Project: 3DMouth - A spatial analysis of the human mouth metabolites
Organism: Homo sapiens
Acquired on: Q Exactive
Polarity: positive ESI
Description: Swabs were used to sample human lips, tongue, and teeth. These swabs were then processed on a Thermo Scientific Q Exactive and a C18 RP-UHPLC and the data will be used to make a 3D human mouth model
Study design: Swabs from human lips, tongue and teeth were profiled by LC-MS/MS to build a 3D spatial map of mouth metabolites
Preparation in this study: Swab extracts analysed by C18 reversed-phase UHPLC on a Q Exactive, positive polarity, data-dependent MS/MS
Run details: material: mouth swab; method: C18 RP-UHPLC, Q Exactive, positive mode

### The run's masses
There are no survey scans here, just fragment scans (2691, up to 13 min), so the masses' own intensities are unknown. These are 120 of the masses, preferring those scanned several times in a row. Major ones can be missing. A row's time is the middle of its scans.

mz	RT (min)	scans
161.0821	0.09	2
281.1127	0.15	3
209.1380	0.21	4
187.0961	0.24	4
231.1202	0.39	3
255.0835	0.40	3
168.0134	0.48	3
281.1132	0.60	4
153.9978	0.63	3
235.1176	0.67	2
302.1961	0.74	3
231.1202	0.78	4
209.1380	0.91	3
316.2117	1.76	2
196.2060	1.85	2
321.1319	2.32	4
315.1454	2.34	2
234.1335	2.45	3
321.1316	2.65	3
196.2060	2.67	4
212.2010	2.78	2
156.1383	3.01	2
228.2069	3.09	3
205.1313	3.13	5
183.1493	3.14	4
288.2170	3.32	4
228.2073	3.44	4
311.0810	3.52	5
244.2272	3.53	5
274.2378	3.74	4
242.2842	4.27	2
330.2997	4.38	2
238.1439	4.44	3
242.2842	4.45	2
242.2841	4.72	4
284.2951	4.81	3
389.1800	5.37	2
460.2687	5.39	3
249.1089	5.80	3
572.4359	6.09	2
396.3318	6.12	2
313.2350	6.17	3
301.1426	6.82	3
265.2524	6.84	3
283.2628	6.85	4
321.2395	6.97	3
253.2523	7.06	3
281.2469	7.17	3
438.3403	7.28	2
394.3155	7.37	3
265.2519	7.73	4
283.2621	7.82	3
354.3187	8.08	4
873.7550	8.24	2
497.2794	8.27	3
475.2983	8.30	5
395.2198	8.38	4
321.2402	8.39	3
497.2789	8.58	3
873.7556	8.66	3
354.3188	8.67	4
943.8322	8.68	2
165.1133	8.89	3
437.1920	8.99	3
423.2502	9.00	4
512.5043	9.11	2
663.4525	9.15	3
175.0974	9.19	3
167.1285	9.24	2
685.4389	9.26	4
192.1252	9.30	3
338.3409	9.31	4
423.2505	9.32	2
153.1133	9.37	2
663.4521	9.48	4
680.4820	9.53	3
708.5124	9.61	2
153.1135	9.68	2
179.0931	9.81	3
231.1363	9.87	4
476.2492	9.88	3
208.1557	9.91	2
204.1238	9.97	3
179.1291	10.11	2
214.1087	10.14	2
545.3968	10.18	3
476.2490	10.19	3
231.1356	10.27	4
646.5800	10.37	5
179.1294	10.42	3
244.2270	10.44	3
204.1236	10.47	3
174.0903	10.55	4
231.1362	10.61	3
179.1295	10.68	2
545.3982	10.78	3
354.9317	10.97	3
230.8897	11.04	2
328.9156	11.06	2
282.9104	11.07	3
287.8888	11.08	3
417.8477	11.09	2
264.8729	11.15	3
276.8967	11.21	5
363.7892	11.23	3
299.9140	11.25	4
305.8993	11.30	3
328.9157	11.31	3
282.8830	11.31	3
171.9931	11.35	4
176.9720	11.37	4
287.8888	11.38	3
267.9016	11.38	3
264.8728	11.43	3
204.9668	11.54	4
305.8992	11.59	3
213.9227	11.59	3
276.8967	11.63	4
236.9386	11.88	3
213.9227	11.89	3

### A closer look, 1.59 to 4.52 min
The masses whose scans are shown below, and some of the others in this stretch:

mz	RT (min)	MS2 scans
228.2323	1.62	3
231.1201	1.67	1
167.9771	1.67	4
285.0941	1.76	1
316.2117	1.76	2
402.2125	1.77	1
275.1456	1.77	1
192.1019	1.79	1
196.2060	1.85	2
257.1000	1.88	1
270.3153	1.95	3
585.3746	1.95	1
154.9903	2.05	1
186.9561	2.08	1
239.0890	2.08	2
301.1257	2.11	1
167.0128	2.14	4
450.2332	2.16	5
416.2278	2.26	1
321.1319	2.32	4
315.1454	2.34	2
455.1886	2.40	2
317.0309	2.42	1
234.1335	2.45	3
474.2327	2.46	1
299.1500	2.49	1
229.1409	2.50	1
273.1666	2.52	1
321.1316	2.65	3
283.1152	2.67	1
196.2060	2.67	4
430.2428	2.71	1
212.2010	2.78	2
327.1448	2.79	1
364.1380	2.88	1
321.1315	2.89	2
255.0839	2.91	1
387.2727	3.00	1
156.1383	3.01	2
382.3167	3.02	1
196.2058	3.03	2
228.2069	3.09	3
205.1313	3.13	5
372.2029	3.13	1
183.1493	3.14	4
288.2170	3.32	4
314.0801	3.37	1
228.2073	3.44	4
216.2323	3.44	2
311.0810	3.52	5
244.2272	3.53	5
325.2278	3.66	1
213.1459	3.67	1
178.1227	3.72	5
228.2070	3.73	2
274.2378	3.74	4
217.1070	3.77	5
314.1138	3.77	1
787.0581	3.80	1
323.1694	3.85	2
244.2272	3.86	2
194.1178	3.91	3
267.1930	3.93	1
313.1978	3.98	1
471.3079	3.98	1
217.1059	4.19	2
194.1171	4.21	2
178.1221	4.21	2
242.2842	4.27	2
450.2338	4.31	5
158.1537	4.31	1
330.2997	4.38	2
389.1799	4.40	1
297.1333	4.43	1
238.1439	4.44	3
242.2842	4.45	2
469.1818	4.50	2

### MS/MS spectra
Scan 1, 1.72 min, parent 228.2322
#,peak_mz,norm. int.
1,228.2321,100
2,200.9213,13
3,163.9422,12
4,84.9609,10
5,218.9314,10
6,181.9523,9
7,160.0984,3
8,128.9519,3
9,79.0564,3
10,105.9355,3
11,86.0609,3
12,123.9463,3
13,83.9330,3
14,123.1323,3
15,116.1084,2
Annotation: Reads as inorganic or metal-containing ion.

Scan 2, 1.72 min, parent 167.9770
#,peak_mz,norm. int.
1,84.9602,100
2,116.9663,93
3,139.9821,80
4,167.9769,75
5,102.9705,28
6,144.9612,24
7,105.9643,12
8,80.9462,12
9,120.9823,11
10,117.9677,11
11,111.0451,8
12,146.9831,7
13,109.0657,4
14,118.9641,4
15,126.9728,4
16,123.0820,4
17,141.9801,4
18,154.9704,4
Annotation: Reads as inorganic or metal-containing ion.

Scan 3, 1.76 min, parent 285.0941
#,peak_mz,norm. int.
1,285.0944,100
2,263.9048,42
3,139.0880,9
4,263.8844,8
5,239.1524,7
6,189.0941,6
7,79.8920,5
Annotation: Tentative composition C11H18NaO7+. This ion alone may not settle the call.

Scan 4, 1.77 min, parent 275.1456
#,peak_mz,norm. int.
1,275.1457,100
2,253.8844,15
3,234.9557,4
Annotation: Tentative composition C11H24NaO6+. This ion alone may not settle the call.

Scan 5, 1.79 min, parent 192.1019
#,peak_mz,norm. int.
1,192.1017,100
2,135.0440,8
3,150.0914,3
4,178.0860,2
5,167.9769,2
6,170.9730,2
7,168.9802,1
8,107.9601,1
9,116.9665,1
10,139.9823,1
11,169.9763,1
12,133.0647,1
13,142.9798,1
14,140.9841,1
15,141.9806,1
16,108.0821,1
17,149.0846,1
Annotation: Tentative composition C11H14NO2+. This scan alone may not settle the call.
Assigned peaks: 192.1017 precursor | 178.0860 C10H12NO2+ loss of CH2 | 150.0914 C9H12NO+ loss of C2H2O | 135.0440 C8H7O2+ loss of C3H7N | 133.0647 C9H9O+ loss of C2H5NO | 108.0821 C7H10N+ loss of C4H4O2

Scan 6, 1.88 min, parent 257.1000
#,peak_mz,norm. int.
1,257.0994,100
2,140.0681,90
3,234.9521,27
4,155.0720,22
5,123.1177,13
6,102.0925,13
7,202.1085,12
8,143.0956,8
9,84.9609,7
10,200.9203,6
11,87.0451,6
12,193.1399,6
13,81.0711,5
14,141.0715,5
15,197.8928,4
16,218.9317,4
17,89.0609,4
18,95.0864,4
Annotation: Tentative composition C10H18NaO6+. This ion alone may not settle the call. Some main peaks are unassigned, so the spectrum may be mixed.

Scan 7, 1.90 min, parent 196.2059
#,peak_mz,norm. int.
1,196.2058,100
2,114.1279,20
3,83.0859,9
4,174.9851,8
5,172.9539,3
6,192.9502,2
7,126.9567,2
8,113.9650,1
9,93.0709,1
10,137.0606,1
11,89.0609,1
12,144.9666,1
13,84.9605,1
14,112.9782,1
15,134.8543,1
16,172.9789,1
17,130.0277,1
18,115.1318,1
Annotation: Tentatively N,N-Dicyclohexylmethylamine, CN(C1CCCCC1)C1CCCCC1 or a related isomer (C13H25N, [M+H]+).
Structure candidates for C13H25N [M+H]+, most likely first: N,N-Dicyclohexylmethylamine, CN(C1CCCCC1)C1CCCCC1 0.47 | CCC=CCCCNC1CCCCC1 (in silico) 0.04 | none of these 0.49
Assigned peaks: 196.2058 precursor | 114.1279 C7H16N+ loss of C6H10 | 93.0709 C7H9+ | 83.0859 C6H11+

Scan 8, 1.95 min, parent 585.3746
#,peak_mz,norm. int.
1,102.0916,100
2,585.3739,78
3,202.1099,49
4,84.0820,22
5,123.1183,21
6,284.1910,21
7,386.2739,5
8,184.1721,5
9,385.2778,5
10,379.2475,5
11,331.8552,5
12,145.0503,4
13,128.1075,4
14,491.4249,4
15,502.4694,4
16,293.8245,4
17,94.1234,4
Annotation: Tentative composition C30H53N2O9+.
Structure candidates for C30H52N2O9 [M+H]+, most likely first: CC1(C)CC(OC(=O)CCC(=O)OC2CC(C)(C)N(CCOC(=O)CCC(=O)O)C(C)(C)C2)CC(C)(C)N1CCO (in silico) 0.10 | none of these 0.90
Assigned peaks: 585.3739 precursor | 202.1099 C9H16NO4+ | 184.1721 C11H22NO+ | 145.0503 C6H9O4+ | 128.1075 C7H14NO+ | 123.1183 C9H15+ | 102.0916 C5H12NO+ | 84.0820 C5H10N+

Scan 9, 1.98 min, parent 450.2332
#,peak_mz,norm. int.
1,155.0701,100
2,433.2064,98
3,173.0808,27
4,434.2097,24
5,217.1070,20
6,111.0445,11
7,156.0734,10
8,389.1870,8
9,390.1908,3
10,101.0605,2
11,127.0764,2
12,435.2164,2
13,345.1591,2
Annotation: Likely 1,4,7,14,17,20-hexaoxacyclohexacosane-8,13,21,26-tetrone, O=C1CCCCC(=O)OCCOCCOC(=O)CCCCC(=O)OCCOCCO1 (C20H32O10, [M+NH4]+). Class: Carboxylic acids and derivatives.
Structure candidates for C20H32O10 [M+NH4]+, most likely first: 1,4,7,14,17,20-hexaoxacyclohexacosane-8,13,21,26-tetrone, O=C1CCCCC(=O)OCCOCCOC(=O)CCCCC(=O)OCCOCCO1 0.74 | none of these 0.26
Assigned peaks: 433.2064 C20H33O10+ loss of NH3 | 217.1070 C10H17O5+ | 173.0808 C8H13O4+ | 155.0701 C8H11O3+ | 111.0445 C6H7O2+

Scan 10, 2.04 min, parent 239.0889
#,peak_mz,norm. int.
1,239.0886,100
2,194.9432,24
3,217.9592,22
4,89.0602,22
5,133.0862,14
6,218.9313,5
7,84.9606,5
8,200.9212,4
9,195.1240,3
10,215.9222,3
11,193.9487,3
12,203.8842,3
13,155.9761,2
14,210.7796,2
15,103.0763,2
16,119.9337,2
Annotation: Ion formula C10H16NaO5+; adduct and structure open. This ion alone may not settle the call.

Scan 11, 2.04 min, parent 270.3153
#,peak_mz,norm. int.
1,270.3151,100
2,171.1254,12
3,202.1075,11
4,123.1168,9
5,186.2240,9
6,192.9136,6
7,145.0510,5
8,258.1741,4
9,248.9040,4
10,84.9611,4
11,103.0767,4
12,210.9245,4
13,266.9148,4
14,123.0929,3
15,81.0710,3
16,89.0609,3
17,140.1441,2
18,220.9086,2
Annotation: Tentative composition C18H40N+. This scan alone may not settle the call.

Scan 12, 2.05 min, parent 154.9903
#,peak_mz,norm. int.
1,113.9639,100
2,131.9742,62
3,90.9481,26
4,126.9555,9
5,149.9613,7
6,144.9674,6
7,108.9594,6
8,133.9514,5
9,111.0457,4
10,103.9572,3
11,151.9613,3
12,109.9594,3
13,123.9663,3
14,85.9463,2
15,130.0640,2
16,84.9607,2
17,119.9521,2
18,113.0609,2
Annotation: Reads as inorganic or metal-containing ion.

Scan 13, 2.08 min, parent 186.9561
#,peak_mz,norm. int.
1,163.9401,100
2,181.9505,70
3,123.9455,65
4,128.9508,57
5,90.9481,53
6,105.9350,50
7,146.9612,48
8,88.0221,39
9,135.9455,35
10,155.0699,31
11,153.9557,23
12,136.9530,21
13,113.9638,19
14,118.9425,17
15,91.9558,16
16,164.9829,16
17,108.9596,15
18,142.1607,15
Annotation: Reads as inorganic or metal-containing ion.

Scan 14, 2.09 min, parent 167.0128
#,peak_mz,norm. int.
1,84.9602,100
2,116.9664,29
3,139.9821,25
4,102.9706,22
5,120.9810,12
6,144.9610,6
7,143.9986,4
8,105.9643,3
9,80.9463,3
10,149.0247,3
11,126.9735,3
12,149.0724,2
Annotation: Reads as inorganic or metal-containing ion.

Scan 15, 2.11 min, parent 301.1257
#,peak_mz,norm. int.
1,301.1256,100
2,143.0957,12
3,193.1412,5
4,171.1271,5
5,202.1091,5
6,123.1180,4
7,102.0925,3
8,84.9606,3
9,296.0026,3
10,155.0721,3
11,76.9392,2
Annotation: Ion formula C12H22NaO7+; adduct and structure open. This ion alone may not settle the call.

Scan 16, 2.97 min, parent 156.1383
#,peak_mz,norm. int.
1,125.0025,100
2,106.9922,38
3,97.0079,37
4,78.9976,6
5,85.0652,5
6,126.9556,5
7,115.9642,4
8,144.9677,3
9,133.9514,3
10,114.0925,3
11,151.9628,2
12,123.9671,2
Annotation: Tentative composition C9H18NO+. May be an in-source fragment. Some main peaks are unassigned, so the spectrum may be mixed.

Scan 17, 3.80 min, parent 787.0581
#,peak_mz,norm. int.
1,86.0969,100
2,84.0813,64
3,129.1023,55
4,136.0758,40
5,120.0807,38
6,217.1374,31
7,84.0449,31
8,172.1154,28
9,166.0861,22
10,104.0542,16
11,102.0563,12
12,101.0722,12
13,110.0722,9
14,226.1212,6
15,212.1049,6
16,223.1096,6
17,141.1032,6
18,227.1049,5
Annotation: Small ions: 102.0563 C4H8NO2+, 101.0722 C4H9N2O+, 86.0969 C5H12N+, 84.0813 C5H10N+, 84.0449 C4H6NO+. Often a marker: 86.0969 (leucine or isoleucine immonium), 84.0813 (lysine or pipecolate immonium), 84.0449 (glutamate or glutamine fragment); isomers are possible.

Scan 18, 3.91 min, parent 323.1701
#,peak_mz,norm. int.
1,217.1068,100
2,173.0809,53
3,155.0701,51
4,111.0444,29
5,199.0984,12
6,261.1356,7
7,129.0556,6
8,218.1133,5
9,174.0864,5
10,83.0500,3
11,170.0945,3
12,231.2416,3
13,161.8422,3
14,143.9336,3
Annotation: Ion formula C14H27O8+; adduct and structure open.
Assigned peaks: 261.1356 C12H21O6+ loss of C2H6O2 | 217.1068 C10H17O5+ | 173.0809 C8H13O4+ | 155.0701 C8H11O3+ | 129.0556 C6H9O3+ | 111.0444 C6H7O2+

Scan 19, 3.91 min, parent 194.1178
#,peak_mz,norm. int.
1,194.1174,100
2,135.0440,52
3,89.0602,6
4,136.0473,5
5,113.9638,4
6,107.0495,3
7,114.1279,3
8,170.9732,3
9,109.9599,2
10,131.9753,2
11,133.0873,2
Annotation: Ion formula C11H16NO2+; adduct and structure open.
Assigned peaks: 194.1174 precursor | 135.0440 C8H7O2+ loss of C3H9N | 107.0495 C7H7O+ loss of C4H9NO

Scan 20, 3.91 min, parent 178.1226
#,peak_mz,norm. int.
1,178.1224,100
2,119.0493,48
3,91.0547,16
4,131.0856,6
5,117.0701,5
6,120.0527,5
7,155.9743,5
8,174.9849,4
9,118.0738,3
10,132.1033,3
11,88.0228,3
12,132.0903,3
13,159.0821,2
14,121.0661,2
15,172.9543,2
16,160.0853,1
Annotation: Ion formula C11H16NO+; adduct and structure open.
Assigned peaks: 178.1224 precursor | 131.0856 C10H11+ loss of CH5NO | 121.0661 C8H9O+ loss of C3H7N | 119.0493 C8H7O+ loss of C3H9N | 117.0701 C9H9+ loss of C2H7NO | 91.0547 C7H7+ loss of C4H9NO

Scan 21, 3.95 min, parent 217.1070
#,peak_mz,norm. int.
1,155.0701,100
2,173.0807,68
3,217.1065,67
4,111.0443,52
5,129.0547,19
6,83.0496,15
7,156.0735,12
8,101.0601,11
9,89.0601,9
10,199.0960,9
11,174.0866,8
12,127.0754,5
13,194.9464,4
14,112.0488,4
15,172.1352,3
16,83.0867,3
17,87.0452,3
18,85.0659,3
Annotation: Ion formula C10H17O5+; adduct and structure open.
Assigned peaks: 217.1065 precursor | 199.0960 C10H15O4+ loss of H2O | 173.0807 C8H13O4+ loss of C2H4O | 155.0701 C8H11O3+ loss of C2H6O2 | 129.0547 C6H9O3+ loss of C4H8O2 | 127.0754 C7H11O2+ loss of C3H6O3 | 111.0443 C6H7O2+ | 101.0601 C5H9O2+ | 89.0601 C4H9O2+ | 83.0496 C5H7O+

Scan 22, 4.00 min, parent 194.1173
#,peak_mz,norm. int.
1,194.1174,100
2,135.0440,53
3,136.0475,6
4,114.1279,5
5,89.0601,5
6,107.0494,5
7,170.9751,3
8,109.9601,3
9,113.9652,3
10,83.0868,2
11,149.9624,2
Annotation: Ion formula C11H16NO2+; adduct and structure open.
Assigned peaks: 194.1174 precursor | 135.0440 C8H7O2+ loss of C3H9N | 107.0494 C7H7O+ loss of C4H9NO

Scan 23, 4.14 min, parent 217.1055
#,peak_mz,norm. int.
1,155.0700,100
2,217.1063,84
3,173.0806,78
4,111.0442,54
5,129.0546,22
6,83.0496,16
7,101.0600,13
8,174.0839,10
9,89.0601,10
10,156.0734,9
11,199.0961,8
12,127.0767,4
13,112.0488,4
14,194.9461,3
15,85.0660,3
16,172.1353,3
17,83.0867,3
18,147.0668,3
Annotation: Ion formula C10H17O5+; adduct and structure open.
Assigned peaks: 217.1063 precursor | 199.0961 C10H15O4+ loss of H2O | 173.0806 C8H13O4+ loss of C2H4O | 155.0700 C8H11O3+ loss of C2H6O2 | 129.0546 C6H9O3+ loss of C4H8O2 | 111.0442 C6H7O2+ | 101.0600 C5H9O2+ | 89.0601 C4H9O2+ | 83.0496 C5H7O+

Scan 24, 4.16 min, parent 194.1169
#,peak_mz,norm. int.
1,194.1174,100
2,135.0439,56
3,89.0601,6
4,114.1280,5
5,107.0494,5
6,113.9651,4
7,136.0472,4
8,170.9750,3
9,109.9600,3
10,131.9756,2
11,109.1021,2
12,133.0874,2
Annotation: Ion formula C11H16NO2+; adduct and structure open.
Assigned peaks: 194.1174 precursor | 135.0439 C8H7O2+ loss of C3H9N | 107.0494 C7H7O+ loss of C4H9NO

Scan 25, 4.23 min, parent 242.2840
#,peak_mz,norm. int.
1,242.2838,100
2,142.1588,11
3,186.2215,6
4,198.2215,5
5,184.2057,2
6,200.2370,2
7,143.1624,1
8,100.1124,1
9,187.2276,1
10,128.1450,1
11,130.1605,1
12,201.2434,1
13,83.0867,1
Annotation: Ion formula C16H36N+; adduct and structure open. Class: Organonitrogen compounds.
Assigned peaks: 242.2838 precursor | 200.2370 C13H30N+ loss of C3H6 | 198.2215 C13H28N+ loss of C3H8 | 186.2215 C12H28N+ loss of C4H8 | 184.2057 C12H26N+ loss of C4H10 | 142.1588 C9H20N+ | 130.1605 C8H20N+ | 128.1450 C8H18N+ | 100.1124 C6H14N+ | 83.0867 C6H11+

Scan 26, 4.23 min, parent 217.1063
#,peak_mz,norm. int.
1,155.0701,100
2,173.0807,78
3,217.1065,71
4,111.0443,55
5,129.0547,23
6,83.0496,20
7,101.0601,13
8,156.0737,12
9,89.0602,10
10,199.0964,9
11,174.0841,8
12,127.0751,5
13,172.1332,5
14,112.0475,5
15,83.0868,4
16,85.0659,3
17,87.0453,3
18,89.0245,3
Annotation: Ion formula C10H17O5+; adduct and structure open.
Assigned peaks: 217.1065 precursor | 199.0964 C10H15O4+ loss of H2O | 173.0807 C8H13O4+ loss of C2H4O | 155.0701 C8H11O3+ loss of C2H6O2 | 129.0547 C6H9O3+ loss of C4H8O2 | 127.0751 C7H11O2+ loss of C3H6O3 | 111.0443 C6H7O2+ | 101.0601 C5H9O2+ | 89.0602 C4H9O2+ | 83.0496 C5H7O+

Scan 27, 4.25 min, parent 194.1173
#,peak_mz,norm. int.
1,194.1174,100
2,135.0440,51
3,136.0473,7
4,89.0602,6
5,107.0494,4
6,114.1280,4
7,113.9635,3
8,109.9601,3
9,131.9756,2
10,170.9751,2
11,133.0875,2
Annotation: Ion formula C11H16NO2+; adduct and structure open.
Assigned peaks: 194.1174 precursor | 135.0440 C8H7O2+ loss of C3H9N | 107.0494 C7H7O+ loss of C4H9NO

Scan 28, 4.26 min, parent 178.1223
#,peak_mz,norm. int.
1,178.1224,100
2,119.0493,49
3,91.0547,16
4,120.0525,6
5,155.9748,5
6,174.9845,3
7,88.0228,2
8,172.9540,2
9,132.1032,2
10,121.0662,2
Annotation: Ion formula C11H16NO+; adduct and structure open.
Assigned peaks: 178.1224 precursor | 119.0493 C8H7O+ loss of C3H9N | 91.0547 C7H7+ loss of C4H9NO

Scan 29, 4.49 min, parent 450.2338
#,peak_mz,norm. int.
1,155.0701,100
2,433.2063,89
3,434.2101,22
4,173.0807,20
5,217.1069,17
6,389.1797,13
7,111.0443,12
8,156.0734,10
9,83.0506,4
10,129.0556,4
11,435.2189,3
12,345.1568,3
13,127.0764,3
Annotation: Likely 1,4,7,14,17,20-hexaoxacyclohexacosane-8,13,21,26-tetrone, O=C1CCCCC(=O)OCCOCCOC(=O)CCCCC(=O)OCCOCCO1 (C20H32O10, [M+NH4]+).
Structure candidates for C20H32O10 [M+NH4]+, most likely first: 1,4,7,14,17,20-hexaoxacyclohexacosane-8,13,21,26-tetrone, O=C1CCCCC(=O)OCCOCCOC(=O)CCCCC(=O)OCCOCCO1 0.74 | none of these 0.26
Assigned peaks: 433.2063 C20H33O10+ loss of NH3 | 389.1797 C18H29O9+ loss of C2H7NO | 217.1069 C10H17O5+ | 173.0807 C8H13O4+ | 155.0701 C8H11O3+ | 111.0443 C6H7O2+ | 83.0506 C5H7O+

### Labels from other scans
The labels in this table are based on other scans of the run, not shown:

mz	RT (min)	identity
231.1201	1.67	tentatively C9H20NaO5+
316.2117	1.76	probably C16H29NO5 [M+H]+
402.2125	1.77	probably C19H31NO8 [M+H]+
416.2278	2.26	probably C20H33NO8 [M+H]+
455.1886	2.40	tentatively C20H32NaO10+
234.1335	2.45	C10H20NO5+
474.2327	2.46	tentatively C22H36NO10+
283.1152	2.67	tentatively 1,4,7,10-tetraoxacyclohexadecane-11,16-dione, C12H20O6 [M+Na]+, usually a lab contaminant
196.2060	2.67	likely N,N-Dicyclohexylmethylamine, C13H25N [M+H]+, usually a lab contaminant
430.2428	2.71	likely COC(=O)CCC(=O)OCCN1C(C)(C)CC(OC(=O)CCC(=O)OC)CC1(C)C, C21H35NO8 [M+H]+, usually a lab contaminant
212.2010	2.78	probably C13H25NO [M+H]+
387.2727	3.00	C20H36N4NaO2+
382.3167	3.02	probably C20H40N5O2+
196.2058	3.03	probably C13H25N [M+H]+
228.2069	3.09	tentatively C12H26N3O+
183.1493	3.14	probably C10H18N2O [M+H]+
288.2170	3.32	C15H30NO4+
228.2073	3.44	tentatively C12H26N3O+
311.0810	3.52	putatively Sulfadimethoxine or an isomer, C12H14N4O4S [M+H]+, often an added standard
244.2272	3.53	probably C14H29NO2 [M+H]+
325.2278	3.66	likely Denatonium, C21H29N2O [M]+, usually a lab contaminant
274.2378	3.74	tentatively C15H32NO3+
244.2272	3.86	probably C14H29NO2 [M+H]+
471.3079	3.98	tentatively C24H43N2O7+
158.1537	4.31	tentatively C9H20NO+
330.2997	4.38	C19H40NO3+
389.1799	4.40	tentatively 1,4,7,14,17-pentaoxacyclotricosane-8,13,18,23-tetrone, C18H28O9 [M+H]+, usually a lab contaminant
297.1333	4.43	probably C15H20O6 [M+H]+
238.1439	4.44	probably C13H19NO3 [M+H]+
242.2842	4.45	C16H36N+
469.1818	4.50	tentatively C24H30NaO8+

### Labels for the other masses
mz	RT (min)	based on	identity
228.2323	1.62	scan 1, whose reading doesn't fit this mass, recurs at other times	unassigned (perhaps background, or a peak's tail)
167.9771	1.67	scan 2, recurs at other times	probably an inorganic or metal-containing ion (perhaps background, or a peak's tail)
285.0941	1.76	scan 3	tentatively C11H18NaO7+
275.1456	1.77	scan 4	tentatively C11H24NaO6+
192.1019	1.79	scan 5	tentatively C11H14NO2+
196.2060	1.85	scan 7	tentatively N,N-Dicyclohexylmethylamine or an isomer, C13H25N [M+H]+, usually a lab contaminant
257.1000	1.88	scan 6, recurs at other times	tentatively C10H18NaO6+ (the spectrum may be mixed) (perhaps background, or a peak's tail)
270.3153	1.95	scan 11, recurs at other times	tentatively C18H40N+ (perhaps background, or a peak's tail)
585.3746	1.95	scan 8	tentatively C30H53N2O9+
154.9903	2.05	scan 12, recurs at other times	probably an inorganic or metal-containing ion (perhaps background, or a peak's tail)
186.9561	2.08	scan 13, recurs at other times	probably an inorganic or metal-containing ion (perhaps background, or a peak's tail)
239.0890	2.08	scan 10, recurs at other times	probably C10H16NaO5+ (perhaps background, or a peak's tail)
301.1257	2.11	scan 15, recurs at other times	probably C12H22NaO7+ (perhaps background, or a peak's tail)
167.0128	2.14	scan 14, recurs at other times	probably an inorganic or metal-containing ion (perhaps background, or a peak's tail)
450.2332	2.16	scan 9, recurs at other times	likely 1,4,7,14,17,20-hexaoxacyclohexacosane-8,13,21,26-tetrone, C20H32O10 [M+NH4]+, usually a lab contaminant (perhaps background, or a peak's tail)
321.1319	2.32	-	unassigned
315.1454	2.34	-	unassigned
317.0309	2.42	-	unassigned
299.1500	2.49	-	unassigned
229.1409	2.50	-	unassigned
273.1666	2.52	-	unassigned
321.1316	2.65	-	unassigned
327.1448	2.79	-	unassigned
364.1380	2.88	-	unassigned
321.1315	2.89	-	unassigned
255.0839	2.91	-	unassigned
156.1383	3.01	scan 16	tentatively C9H18NO+ (the spectrum may be mixed)
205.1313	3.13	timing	probably [M+Na]+ of the molecule that gives 183.1493 (C10H18N2O)
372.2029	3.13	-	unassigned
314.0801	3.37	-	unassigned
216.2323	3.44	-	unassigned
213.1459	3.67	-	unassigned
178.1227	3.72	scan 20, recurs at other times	C11H16NO+ (perhaps background, or a peak's tail)
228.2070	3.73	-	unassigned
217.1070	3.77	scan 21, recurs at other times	C10H17O5+ (perhaps background, or a peak's tail)
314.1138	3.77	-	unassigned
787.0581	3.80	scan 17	unassigned
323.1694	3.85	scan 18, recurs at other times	C14H27O8+ (perhaps background, or a peak's tail)
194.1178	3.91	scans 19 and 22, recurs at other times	C11H16NO2+ (perhaps background, or a peak's tail)
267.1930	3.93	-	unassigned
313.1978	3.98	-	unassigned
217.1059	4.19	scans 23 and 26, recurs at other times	C10H17O5+ (perhaps background, or a peak's tail)
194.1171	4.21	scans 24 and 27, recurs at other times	C11H16NO2+ (perhaps background, or a peak's tail)
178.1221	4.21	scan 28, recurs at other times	C11H16NO+ (perhaps background, or a peak's tail)
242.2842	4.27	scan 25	C16H36N+
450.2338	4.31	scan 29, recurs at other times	likely 1,4,7,14,17,20-hexaoxacyclohexacosane-8,13,21,26-tetrone, C20H32O10 [M+NH4]+, usually a lab contaminant (perhaps background, or a peak's tail)

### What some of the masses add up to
- At 3.14 min, 2 masses probably come from one molecule, C10H18N2O: 183.1493 [M+H]+ and 205.1313 [M+Na]+.